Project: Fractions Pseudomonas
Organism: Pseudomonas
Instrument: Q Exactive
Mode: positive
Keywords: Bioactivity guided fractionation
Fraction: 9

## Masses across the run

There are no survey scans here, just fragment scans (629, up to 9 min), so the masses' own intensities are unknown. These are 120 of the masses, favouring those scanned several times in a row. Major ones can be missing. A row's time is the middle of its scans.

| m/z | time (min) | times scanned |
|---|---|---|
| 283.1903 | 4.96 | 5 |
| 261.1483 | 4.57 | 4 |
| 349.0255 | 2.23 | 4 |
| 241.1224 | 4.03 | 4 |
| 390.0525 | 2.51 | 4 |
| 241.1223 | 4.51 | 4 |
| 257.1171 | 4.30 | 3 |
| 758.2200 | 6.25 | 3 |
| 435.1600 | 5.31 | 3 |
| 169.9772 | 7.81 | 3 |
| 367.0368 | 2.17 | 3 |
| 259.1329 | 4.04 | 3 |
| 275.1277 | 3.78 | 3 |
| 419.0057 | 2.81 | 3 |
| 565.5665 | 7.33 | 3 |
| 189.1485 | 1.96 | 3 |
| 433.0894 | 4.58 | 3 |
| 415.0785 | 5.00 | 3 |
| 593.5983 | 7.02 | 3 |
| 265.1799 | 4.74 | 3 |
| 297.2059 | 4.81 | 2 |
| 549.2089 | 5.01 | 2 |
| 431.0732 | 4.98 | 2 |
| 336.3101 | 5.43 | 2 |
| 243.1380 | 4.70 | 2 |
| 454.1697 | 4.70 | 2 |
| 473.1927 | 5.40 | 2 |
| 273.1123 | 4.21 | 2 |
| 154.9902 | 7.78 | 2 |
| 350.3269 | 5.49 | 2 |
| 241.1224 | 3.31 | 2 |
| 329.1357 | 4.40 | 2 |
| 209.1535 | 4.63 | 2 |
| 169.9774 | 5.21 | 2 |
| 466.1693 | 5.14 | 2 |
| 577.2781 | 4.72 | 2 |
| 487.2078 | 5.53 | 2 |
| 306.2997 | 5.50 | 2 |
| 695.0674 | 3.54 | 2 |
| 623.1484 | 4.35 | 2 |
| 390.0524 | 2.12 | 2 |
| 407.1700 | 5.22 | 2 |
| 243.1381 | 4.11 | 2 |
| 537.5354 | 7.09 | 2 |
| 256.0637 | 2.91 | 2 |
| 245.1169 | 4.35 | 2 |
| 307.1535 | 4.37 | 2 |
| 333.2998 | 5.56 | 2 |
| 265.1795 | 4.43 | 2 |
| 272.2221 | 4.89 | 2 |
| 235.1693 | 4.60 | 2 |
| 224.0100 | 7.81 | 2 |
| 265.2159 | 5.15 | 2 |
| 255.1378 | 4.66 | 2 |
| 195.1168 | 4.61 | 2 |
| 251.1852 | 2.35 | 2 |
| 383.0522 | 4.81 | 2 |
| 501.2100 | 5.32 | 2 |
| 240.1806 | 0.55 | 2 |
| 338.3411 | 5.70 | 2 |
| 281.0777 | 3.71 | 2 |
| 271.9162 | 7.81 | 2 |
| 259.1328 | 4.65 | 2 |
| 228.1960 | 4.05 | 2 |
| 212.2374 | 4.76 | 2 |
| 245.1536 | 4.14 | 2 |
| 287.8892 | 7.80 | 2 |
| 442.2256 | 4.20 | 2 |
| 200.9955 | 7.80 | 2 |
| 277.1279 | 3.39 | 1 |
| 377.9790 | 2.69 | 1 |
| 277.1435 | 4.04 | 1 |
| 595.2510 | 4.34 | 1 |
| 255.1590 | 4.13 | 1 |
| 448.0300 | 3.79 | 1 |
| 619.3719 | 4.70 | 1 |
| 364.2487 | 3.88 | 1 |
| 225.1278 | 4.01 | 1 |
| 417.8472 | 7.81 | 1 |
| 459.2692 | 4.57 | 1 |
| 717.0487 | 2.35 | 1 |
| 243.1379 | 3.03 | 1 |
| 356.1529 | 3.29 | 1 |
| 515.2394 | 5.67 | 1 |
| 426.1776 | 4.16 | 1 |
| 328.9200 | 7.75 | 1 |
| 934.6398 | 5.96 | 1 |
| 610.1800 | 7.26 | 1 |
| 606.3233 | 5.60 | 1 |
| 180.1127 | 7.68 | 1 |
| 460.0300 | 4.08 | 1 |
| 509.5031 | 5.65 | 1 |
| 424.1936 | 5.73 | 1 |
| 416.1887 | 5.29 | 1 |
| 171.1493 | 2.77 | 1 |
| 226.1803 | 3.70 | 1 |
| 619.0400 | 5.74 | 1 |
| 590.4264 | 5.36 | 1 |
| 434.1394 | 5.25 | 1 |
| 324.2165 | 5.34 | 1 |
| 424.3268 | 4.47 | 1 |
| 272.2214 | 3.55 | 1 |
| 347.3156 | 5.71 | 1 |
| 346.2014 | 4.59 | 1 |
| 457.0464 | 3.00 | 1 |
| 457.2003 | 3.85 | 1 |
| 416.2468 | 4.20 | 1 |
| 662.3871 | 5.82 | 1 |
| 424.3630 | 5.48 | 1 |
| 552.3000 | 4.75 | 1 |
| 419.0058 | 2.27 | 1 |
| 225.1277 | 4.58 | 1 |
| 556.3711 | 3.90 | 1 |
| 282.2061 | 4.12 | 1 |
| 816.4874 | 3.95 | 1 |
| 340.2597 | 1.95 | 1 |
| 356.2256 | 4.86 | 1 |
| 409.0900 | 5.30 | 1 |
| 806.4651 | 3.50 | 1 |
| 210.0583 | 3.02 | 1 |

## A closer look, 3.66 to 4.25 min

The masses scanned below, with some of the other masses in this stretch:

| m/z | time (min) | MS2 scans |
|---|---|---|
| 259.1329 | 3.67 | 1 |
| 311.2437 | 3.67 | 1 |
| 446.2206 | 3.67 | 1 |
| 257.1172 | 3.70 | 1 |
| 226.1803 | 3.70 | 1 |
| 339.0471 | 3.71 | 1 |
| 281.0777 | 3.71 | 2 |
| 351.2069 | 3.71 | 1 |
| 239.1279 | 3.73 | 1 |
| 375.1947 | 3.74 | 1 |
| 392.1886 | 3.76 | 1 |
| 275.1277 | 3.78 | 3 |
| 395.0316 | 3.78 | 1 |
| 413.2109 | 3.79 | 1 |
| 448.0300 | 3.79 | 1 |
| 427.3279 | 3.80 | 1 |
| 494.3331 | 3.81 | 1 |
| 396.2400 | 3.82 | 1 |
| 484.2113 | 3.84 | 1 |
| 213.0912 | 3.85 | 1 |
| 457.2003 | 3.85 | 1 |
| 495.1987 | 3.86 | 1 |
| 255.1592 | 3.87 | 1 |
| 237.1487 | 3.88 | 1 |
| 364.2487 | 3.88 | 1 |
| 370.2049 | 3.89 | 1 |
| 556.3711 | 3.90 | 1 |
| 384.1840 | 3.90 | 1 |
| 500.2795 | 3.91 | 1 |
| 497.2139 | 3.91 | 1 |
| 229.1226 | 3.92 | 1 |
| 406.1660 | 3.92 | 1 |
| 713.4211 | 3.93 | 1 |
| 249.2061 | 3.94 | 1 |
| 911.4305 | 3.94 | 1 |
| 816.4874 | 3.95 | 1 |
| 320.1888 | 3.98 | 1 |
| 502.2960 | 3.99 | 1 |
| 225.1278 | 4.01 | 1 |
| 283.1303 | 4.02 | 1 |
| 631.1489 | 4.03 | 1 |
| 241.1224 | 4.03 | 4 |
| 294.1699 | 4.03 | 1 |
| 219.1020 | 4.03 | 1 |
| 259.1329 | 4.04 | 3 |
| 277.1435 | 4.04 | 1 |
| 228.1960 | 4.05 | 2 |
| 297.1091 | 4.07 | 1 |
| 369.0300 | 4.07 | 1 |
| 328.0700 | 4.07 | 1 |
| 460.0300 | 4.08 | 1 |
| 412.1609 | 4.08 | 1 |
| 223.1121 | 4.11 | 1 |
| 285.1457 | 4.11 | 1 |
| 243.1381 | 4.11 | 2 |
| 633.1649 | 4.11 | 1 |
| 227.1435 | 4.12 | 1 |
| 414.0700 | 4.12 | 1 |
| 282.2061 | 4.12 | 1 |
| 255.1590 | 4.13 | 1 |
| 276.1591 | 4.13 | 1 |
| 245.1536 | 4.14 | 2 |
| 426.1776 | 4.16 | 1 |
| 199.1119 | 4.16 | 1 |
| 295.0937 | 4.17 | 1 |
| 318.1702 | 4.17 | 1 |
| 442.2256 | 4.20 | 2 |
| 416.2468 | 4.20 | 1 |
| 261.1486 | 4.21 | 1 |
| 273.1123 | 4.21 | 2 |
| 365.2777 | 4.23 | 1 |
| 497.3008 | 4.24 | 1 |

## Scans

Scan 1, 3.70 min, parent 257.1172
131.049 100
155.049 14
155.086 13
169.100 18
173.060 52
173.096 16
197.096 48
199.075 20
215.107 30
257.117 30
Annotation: The ion is C16H17O3+.
Assigned peaks:
  131.049 = C9H7O+ loss of C7H10O2
  155.049 = C11H7O+ loss of C5H10O2
  155.086 = C12H11+ loss of C4H6O3
  169.100 = C13H13+ loss of C3H4O3
  173.060 = C11H9O2+ loss of C5H8O
  173.096 = C12H13O+ loss of C4H4O2
  197.096 = C14H13O+ loss of C2H4O2
  199.075 = C13H11O2+ loss of C3H6O
  215.107 = C14H15O2+ loss of C2H2O
  257.117 = precursor

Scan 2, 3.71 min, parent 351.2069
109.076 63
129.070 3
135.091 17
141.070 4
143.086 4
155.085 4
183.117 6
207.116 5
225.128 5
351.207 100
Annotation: The ion is C22H27N2O2+.
Assigned peaks:
  109.076 = C6H9N2+
  129.070 = C10H9+
  135.091 = C8H11N2+
  141.070 = C11H9+
  143.086 = C11H11+
  155.085 = C12H11+ loss of C10H16N2O2
  183.117 = C14H15+ loss of C8H12N2O2
  207.116 = C16H15+ loss of C6H12N2O2
  225.128 = C16H17O+ loss of C6H10N2O
  351.207 = precursor

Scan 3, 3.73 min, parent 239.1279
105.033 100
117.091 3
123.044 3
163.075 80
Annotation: Likely formula C13H18O4 ([M+H]+, ion C13H19O4+). Likely class: Benzene and substituted derivatives.
Assigned peaks:
  105.033 = C7H5O+ loss of C6H14O3
  163.075 = C10H11O2+ loss of C3H8O2

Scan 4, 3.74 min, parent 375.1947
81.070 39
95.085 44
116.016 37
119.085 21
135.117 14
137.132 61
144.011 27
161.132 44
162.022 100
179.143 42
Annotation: Ion formula probably C17H31N2O5S+.
Assigned peaks:
  81.070 = C6H9+
  95.085 = C7H11+
  116.016 = C4H6NOS+
  119.085 = C9H11+
  135.117 = C10H15+
  137.132 = C10H17+
  144.011 = C5H6NO2S+
  161.132 = C12H17+
  162.022 = C5H8NO3S+
  179.143 = C12H19O+ loss of C5H12N2O4S

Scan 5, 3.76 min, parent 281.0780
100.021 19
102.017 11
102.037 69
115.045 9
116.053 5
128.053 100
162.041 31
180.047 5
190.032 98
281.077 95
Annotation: Tentatively CN1CCSC1C1CSC(c2ccccc2O)=N1 (C13H16N2OS2, [M+H]+).
Ranked candidates for C13H16N2OS2 [M+H]+:
  CN1CCSC1C1CSC(c2ccccc2O)=N1: 0.67
  none of these: 0.33
Assigned peaks:
  100.021 = C4H6NS+ loss of C9H11NOS
  102.037 = C4H8NS+ loss of C9H9NOS
  116.053 = C5H10NS+ loss of C8H7NOS
  128.053 = C6H10NS+ loss of C7H7NOS
  162.041 = C6H12NS2+ loss of C7H5NO
  180.047 = C9H10NOS+ loss of C4H7NS
  190.032 = C10H8NOS+ loss of C3H9NS
  281.077 = precursor

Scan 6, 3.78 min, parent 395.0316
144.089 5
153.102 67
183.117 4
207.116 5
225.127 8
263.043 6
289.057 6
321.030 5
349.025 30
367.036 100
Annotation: Losses from the precursor: CO to 367.036, CH2O2 to 349.025. Low-mass fragments fit 153.102 C8H13N2O+.

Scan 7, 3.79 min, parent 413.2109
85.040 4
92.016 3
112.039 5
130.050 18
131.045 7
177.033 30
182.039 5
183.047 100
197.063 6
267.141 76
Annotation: Low-mass fragments fit 130.050 C5H8NO3+. Formula candidates: C20H33N2O5S+ 0.39.

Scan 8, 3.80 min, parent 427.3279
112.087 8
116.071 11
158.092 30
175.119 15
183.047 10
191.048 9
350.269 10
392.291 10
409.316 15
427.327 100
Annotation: Likely formula C22H42N4O4 ([M+H]+, ion C22H43N4O4+). Likely class: Carboxylic acids and derivatives.
Assigned peaks:
  112.087 = C5H10N3+
  116.071 = C5H10NO2+
  158.092 = C6H12N3O2+
  175.119 = C6H15N4O2+
  350.269 = C21H36NO3+ loss of CH7N3O
  392.291 = C22H38N3O3+ loss of H2O + NH3
  409.316 = C22H41N4O3+ loss of H2O
  427.327 = precursor

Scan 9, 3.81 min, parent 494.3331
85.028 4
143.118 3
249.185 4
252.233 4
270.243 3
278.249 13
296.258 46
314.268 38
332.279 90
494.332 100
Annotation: Likely formula C24H47NO9 ([M+H]+, ion C24H48NO9+). Likely class: Fatty Acyls.
Assigned peaks:
  85.028 = C4H5O2+
  249.185 = C16H25O2+
  252.233 = C16H30NO+
  296.258 = C18H34NO2+ loss of C6H14O7
  314.268 = C18H36NO3+ loss of C6H12O6
  332.279 = C18H38NO4+ loss of C6H10O5
  494.332 = precursor

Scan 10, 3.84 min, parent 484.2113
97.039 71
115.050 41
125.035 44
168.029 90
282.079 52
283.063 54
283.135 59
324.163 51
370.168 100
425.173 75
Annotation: Formula candidates: C22H34N3O7S+ 0.62. Top candidate: [M+H]+ of C22H33N3O7S. If C22H34N3O7S+: assigned ions: 425.173 C20H29N2O6S+, 370.168 C18H28NO5S+, 324.163 C17H26NO3S+, 283.135 C15H23O3S+, 283.063 C13H15O5S+, 282.079 C13H16NO4S+, 168.029 C7H6NO4+, 125.035 C5H5N2O2+, 115.050 C4H7N2O2+, 97.039 C4H5N2O+.

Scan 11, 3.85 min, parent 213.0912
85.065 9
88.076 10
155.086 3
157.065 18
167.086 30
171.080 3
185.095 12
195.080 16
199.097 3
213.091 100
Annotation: The ion is C14H13O2+.
Assigned peaks:
  155.086 = C12H11+ loss of C2H2O2
  157.065 = C11H9O+ loss of C3H4O
  167.086 = C13H11+ loss of CH2O2
  171.080 = C12H11O+ loss of C2H2O
  185.095 = C13H13O+ loss of CO
  195.080 = C14H11O+ loss of H2O
  213.091 = precursor

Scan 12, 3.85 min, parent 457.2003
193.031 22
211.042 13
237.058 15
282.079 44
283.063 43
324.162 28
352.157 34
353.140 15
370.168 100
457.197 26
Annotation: Formula candidates: C21H33N2O7S+ 0.51. Top candidate: [M+H]+ of C21H32N2O7S. If C21H33N2O7S+: assigned ions: 370.168 C18H28NO5S+, 353.140 C18H25O5S+, 352.157 C18H26NO4S+, 324.162 C17H26NO3S+, 283.063 C13H15O5S+, 282.079 C13H16NO4S+, 237.058 C12H13O3S+, 211.042 C10H11O3S+, 193.031 C10H9O2S+.

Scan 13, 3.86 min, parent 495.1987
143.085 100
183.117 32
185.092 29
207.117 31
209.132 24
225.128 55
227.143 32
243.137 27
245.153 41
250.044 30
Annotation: Ion formula probably C26H30F3O6+.
Ranked candidates for C26H29F3O6 [M+H]+:
  C=C1C(=O)OC2C1CCC(COC(C(=O)OCC)c1ccc(C(F)(F)F)cc1)=CCCC1(C)OC21: 0.14
  C=C1C(=O)OC2C1CCC(COC(C(=O)OCC)c1ccccc1C(F)(F)F)=CCCC1(C)OC21: 0.11
  none of these: 0.75
Assigned peaks:
  143.085 = C11H11+
  183.117 = C14H15+
  243.137 = C16H19O2+
  245.153 = C16H21O2+

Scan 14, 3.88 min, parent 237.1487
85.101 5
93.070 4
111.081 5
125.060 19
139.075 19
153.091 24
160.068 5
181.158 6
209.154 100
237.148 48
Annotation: The ion is C14H21O3+.
Assigned peaks:
  85.101 = C6H13+ loss of C8H8O3
  93.070 = C7H9+ loss of C7H12O3
  111.081 = C7H11O+ loss of C7H10O2
  125.060 = C7H9O2+ loss of C7H12O
  139.075 = C8H11O2+ loss of C6H10O
  153.091 = C9H13O2+ loss of C5H8O
  181.158 = C12H21O+ loss of C2O2
  209.154 = C13H21O2+ loss of CO
  237.148 = precursor

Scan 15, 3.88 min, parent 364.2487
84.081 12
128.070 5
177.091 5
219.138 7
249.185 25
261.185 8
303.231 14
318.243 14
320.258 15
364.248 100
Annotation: The ion is C21H34NO4+.
Assigned peaks:
  84.081 = C5H10N+
  128.070 = C6H10NO2+
  177.091 = C11H13O2+ loss of C10H21NO2
  219.138 = C14H19O2+ loss of C7H15NO2
  249.185 = C16H25O2+ loss of C5H9NO2
  261.185 = C17H25O2+ loss of C4H9NO2
  303.231 = C20H31O2+ loss of CH3NO2
  318.243 = C20H32NO2+ loss of CH2O2
  320.258 = C20H34NO2+ loss of CO2
  364.248 = precursor

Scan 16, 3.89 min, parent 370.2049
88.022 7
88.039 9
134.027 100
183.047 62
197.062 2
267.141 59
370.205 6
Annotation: Likely formula C19H31NO4S ([M+H]+, ion C19H32NO4S+). Likely class: Carboxylic acids and derivatives.
Assigned peaks:
  88.022 = C3H6NS+
  88.039 = C3H6NO2+
  134.027 = C4H8NO2S+
  183.047 = C9H11O2S+ loss of C10H21NO2
  267.141 = C15H23O2S+ loss of C4H9NO2
  370.205 = precursor

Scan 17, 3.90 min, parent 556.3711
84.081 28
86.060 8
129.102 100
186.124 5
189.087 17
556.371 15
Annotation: Ion formula probably C27H50N5O7+.
Ranked candidates for C27H49N5O7 [M+H]+:
  CCCCCCCCCCCC(=O)NCC(=O)NCC(=O)N1CC(O)CC1C(=O)NC(CCCCN)C(=O)O: 0.11
  none of these: 0.89
Assigned peaks:
  84.081 = C5H10N+
  86.060 = C4H8NO+
  129.102 = C6H13N2O+
  186.124 = C8H16N3O2+
  189.087 = C7H13N2O4+
  556.371 = precursor

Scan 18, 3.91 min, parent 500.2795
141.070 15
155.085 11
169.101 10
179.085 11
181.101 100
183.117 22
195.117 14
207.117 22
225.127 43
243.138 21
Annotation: Formula candidates: C32H38NO4+ 0.73. If C32H38NO4+: assigned product ions: 243.138 C16H19O2+, 225.127 C16H17O+, 207.117 C16H15+, 195.117 C15H15+, 183.117 C14H15+, 181.101 C14H13+, 179.085 C14H11+, 169.101 C13H13+, 155.085 C12H11+, 141.070 C11H9+.

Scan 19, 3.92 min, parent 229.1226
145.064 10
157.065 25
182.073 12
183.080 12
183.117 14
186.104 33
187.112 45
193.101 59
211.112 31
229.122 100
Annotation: The ion is C15H17O2+.
Assigned peaks:
  145.064 = C10H9O+ loss of C5H8O
  157.065 = C11H9O+ loss of C4H8O
  182.073 = C13H10O+•
  183.080 = C13H11O+ loss of C2H6O
  183.117 = C14H15+ loss of CH2O2
  186.104 = C13H14O+•
  187.112 = C13H15O+ loss of C2H2O
  193.101 = C15H13+ loss of 2 H2O
  211.112 = C15H15O+ loss of H2O
  229.122 = precursor

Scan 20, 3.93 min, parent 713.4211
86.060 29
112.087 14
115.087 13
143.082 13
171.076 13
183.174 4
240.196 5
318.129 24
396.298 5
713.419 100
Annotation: Low-mass fragments fit 171.076 C7H11N2O3+, 115.087 C5H11N2O+, 86.060 C4H8NO+.

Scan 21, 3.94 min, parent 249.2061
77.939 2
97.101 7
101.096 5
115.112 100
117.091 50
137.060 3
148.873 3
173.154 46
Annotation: Likely formula C13H28O4 ([M+H]+, ion C13H29O4+). Likely class: Organooxygen compounds.
Assigned peaks:
  97.101 = C7H13+
  101.096 = C6H13O+ loss of C7H16O3
  115.112 = C7H15O+ loss of C6H14O3
  117.091 = C6H13O2+ loss of C7H16O2
  173.154 = C10H21O2+ loss of C3H8O2

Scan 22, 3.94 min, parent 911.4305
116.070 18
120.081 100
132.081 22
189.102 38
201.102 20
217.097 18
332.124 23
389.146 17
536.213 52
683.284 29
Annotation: Low-mass fragments fit 132.081 C9H10N+, 120.081 C8H10N+, 116.070 C5H10NO2+.

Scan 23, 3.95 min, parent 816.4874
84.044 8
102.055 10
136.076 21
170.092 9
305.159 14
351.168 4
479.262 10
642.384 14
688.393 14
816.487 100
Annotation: Low-mass fragments fit 136.076 C8H10NO+, 102.055 C4H8NO2+, 84.044 C4H6NO+.

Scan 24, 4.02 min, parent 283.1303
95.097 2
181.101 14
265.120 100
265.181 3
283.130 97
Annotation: Ion formula probably C16H20NaO3+. Another ion of the same compound would help confirm this.
Assigned peaks:
  181.101 = C14H13+
  265.120 = C16H18NaO2+ loss of H2O
  283.130 = precursor

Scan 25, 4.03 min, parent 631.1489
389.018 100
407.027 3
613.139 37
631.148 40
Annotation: Losses from the precursor: H2O to 613.139. Formula candidates: C20H32N4O17P+ 0.57. Top candidate: [M+H]+ of C20H31N4O17P.

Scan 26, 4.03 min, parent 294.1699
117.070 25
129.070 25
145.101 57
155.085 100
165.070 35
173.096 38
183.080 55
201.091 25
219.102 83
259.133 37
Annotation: The ion is C16H24NO4+.
Assigned peaks:
  117.070 = C9H9+ loss of C7H15NO4
  129.070 = C10H9+ loss of C6H15NO4
  145.101 = C11H13+ loss of C5H11NO4
  155.085 = C12H11+
  165.070 = C13H9+
  173.096 = C12H13O+ loss of C4H11NO3
  183.080 = C13H11O+
  201.091 = C13H13O2+
  219.102 = C13H15O3+ loss of C3H9NO
  259.133 = C16H19O3+ loss of H2O + NH3

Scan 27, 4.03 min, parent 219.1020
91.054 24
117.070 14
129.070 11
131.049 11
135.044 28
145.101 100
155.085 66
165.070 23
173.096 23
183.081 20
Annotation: The ion is C13H15O3+.
Assigned peaks:
  91.054 = C7H7+ loss of C6H8O3
  117.070 = C9H9+ loss of C4H6O3
  129.070 = C10H9+ loss of C3H6O3
  131.049 = C9H7O+ loss of C4H8O2
  135.044 = C8H7O2+ loss of C5H8O
  145.101 = C11H13+ loss of C2H2O3
  155.085 = C12H11+ loss of CH2O2 + H2O
  165.070 = C13H9+ loss of 3 H2O
  173.096 = C12H13O+ loss of CH2O2
  183.081 = C13H11O+ loss of 2 H2O

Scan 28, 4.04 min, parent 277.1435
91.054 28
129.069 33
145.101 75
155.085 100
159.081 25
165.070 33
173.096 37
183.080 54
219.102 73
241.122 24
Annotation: The ion is C16H21O4+.
Assigned peaks:
  91.054 = C7H7+ loss of C9H14O4
  129.069 = C10H9+ loss of C6H12O4
  145.101 = C11H13+ loss of C5H8O4
  155.085 = C12H11+ loss of C4H10O4
  159.081 = C11H11O+ loss of C5H10O3
  165.070 = C13H9+
  173.096 = C12H13O+ loss of C4H8O3
  183.080 = C13H11O+
  219.102 = C13H15O3+ loss of C3H6O
  241.122 = C16H17O2+ loss of 2 H2O

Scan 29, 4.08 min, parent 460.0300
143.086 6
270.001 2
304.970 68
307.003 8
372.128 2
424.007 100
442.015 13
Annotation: Losses from the precursor: 2 H2O to 424.007. Low-mass fragments fit 143.086 C11H11+.

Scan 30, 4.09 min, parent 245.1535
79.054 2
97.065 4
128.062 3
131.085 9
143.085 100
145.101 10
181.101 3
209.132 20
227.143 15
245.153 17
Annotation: The ion is C16H21O2+.
Assigned peaks:
  131.085 = C10H11+ loss of C6H10O2
  143.085 = C11H11+ loss of C5H10O2
  145.101 = C11H13+ loss of C5H8O2
  209.132 = C16H17+ loss of 2 H2O
  227.143 = C16H19O+ loss of H2O
  245.153 = precursor

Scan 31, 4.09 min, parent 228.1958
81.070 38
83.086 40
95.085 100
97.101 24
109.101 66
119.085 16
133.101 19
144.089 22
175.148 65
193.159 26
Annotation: The ion is C13H26NO2+.
Assigned peaks:
  81.070 = C6H9+ loss of C7H17NO2
  83.086 = C6H11+ loss of C7H15NO2
  95.085 = C7H11+ loss of C6H15NO2
  97.101 = C7H13+ loss of C6H13NO2
  109.101 = C8H13+ loss of C5H13NO2
  119.085 = C9H11+
  133.101 = C10H13+
  175.148 = C13H19+ loss of 2 H2O + NH3
  193.159 = C13H21O+ loss of H2O + NH3

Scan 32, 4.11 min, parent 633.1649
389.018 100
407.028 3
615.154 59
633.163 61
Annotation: Losses from the precursor: H2O to 615.154. Formula candidates: C39H25N2O7+ 0.25.

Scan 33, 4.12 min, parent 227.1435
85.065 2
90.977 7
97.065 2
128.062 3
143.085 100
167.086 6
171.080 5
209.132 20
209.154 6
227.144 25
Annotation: The ion is C16H19O+.
Assigned peaks:
  143.085 = C11H11+ loss of C5H8O
  167.086 = C13H11+ loss of C3H8O
  171.080 = C12H11O+ loss of C4H8
  209.132 = C16H17+ loss of H2O
  227.144 = precursor

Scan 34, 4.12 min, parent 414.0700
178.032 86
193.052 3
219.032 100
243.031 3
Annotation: Precursor ion composition C13H20NO12S+; no structure assigned.
Assigned peaks:
  178.032 = C9H8NOS+
  219.032 = C8H11O5S+ loss of C5H9NO7

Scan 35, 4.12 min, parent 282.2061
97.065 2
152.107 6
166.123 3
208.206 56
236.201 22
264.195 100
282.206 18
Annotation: Likely formula C16H27NO3 ([M+H]+, ion C16H28NO3+).
Assigned peaks:
  152.107 = C9H14NO+ loss of C7H14O2
  208.206 = C14H26N+ loss of C2H2O3
  236.201 = C15H26NO+ loss of CH2O2
  264.195 = C16H26NO2+ loss of H2O
  282.206 = precursor

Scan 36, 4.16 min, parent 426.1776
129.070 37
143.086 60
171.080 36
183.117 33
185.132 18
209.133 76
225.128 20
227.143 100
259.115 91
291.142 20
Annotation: Low-mass fragments fit 143.086 C11H11+, 129.070 C10H9+. Formula candidates: C21H32NO4S2+ 0.28.

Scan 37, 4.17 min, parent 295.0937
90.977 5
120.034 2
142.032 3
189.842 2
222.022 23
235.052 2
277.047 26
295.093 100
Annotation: The ion is C16H16NaO4+. Another ion of the same compound would help confirm this.

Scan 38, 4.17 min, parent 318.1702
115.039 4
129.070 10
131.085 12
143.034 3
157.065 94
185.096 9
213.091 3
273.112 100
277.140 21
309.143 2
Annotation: The ion is C18H24NO4+.
Assigned peaks:
  115.039 = C5H7O3+
  129.070 = C10H9+ loss of C8H15NO4
  131.085 = C10H11+ loss of C8H13NO4
  157.065 = C11H9O+ loss of C7H15NO3
  185.096 = C13H13O+ loss of C5H11NO3
  273.112 = C16H17O4+ loss of C2H7N

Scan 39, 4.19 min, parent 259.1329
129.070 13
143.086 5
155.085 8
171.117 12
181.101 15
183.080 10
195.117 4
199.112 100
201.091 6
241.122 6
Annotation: Likely formula C16H18O3 ([M+H]+, ion C16H19O3+).
Assigned peaks:
  129.070 = C10H9+ loss of C6H10O3
  143.086 = C11H11+ loss of C5H8O3
  155.085 = C12H11+ loss of C4H8O3
  171.117 = C13H15+ loss of C3H4O3
  181.101 = C14H13+ loss of C2H6O3
  183.080 = C13H11O+ loss of C3H8O2
  195.117 = C15H15+ loss of CH2O2 + H2O
  199.112 = C14H15O+ loss of C2H4O2
  201.091 = C13H13O2+ loss of C3H6O
  241.122 = C16H17O2+ loss of H2O

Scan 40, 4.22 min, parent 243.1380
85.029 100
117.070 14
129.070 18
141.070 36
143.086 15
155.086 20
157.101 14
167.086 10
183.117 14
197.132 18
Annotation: The ion is C16H19O2+.
Assigned peaks:
  85.029 = C4H5O2+ loss of C12H14
  117.070 = C9H9+ loss of C7H10O2
  129.070 = C10H9+ loss of C6H10O2
  141.070 = C11H9+ loss of C5H10O2
  143.086 = C11H11+ loss of C5H8O2
  155.086 = C12H11+ loss of C4H8O2
  157.101 = C12H13+ loss of C4H6O2
  167.086 = C13H11+ loss of C3H8O2
  183.117 = C14H15+ loss of C2H4O2
  197.132 = C15H17+ loss of CH2O2

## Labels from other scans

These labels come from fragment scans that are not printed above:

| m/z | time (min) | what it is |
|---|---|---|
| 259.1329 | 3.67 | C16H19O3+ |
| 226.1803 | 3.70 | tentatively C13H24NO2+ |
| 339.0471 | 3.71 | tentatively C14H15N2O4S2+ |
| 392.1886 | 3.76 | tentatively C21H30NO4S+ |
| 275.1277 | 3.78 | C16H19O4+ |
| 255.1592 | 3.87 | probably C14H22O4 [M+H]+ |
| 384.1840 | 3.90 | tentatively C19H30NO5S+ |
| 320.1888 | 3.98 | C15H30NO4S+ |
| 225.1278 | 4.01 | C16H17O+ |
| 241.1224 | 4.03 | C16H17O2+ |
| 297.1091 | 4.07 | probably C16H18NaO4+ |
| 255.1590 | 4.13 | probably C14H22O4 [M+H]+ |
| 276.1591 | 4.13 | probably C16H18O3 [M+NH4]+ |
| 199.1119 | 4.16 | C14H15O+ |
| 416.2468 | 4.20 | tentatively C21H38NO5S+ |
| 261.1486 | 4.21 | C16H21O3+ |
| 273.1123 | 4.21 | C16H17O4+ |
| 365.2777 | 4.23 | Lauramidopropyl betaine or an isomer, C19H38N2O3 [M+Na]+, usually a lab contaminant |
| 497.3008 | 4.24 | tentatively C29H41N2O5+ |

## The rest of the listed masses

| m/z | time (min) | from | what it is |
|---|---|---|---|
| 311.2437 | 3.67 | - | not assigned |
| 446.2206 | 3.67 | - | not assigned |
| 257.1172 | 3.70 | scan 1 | C16H17O3+ |
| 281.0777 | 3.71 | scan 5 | tentatively CN1CCSC1C1CSC(c2ccccc2O)=N1, C13H16N2OS2 [M+H]+ |
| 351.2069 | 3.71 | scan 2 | C22H27N2O2+ |
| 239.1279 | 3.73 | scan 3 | probably C13H18O4 [M+H]+ |
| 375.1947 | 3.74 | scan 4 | tentatively C17H31N2O5S+ |
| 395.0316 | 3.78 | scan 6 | not assigned |
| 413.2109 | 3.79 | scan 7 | not assigned |
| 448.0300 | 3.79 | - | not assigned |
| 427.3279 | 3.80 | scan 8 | probably C22H42N4O4 [M+H]+ |
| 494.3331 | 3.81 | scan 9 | probably C24H47NO9 [M+H]+ |
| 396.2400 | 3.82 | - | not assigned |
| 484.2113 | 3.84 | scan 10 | not assigned |
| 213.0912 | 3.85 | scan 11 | C14H13O2+ |
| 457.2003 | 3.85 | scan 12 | not assigned |
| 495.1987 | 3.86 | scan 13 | tentatively C26H30F3O6+ |
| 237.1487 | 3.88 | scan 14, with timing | probably [M+H-H2O]+ of the molecule that gives 255.1592 (C14H22O4) |
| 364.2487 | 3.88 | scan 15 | C21H34NO4+ |
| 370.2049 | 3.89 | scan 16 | probably C19H31NO4S [M+H]+ |
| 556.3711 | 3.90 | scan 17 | tentatively C27H50N5O7+ |
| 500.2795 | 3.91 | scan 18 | not assigned |
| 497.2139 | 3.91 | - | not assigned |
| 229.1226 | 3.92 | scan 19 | C15H17O2+ |
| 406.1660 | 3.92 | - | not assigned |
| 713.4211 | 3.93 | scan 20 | not assigned |
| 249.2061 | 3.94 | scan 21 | probably C13H28O4 [M+H]+ |
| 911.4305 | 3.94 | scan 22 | not assigned |
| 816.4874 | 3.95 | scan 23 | not assigned |
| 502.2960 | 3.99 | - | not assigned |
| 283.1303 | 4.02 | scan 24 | tentatively C16H20NaO3+ |
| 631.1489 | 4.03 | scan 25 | not assigned |
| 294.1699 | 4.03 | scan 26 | C16H24NO4+ |
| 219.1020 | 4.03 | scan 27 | C13H15O3+ |
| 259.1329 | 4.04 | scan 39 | probably C16H18O3 [M+H]+ |
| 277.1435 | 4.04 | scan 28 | C16H21O4+ |
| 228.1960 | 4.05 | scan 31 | C13H26NO2+ |
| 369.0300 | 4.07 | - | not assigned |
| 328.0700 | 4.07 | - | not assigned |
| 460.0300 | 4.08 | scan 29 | not assigned |
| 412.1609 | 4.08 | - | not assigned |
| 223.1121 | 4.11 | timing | probably [M+H-2H2O]+ of the molecule that gives 276.1591 (C16H18O3) |
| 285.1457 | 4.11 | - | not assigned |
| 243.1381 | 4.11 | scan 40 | C16H19O2+ |
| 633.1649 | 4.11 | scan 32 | not assigned |
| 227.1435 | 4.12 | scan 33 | C16H19O+ |
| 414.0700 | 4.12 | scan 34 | C13H20NO12S+ |
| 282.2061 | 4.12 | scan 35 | probably C16H27NO3 [M+H]+ |
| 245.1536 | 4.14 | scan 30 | C16H21O2+ |
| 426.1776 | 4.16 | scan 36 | not assigned |
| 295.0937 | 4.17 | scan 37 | probably C16H16NaO4+ |
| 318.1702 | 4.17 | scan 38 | C18H24NO4+ |
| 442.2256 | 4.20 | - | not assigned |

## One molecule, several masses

- At 3.87 min, 2 masses probably come from one molecule, C14H22O4: 255.1592 [M+H]+ and 237.1487 [M+H-H2O]+.
- At 4.13 min, 2 masses probably come from one molecule, C16H18O3: 276.1591 [M+NH4]+ and 223.1121 [M+H-2H2O]+.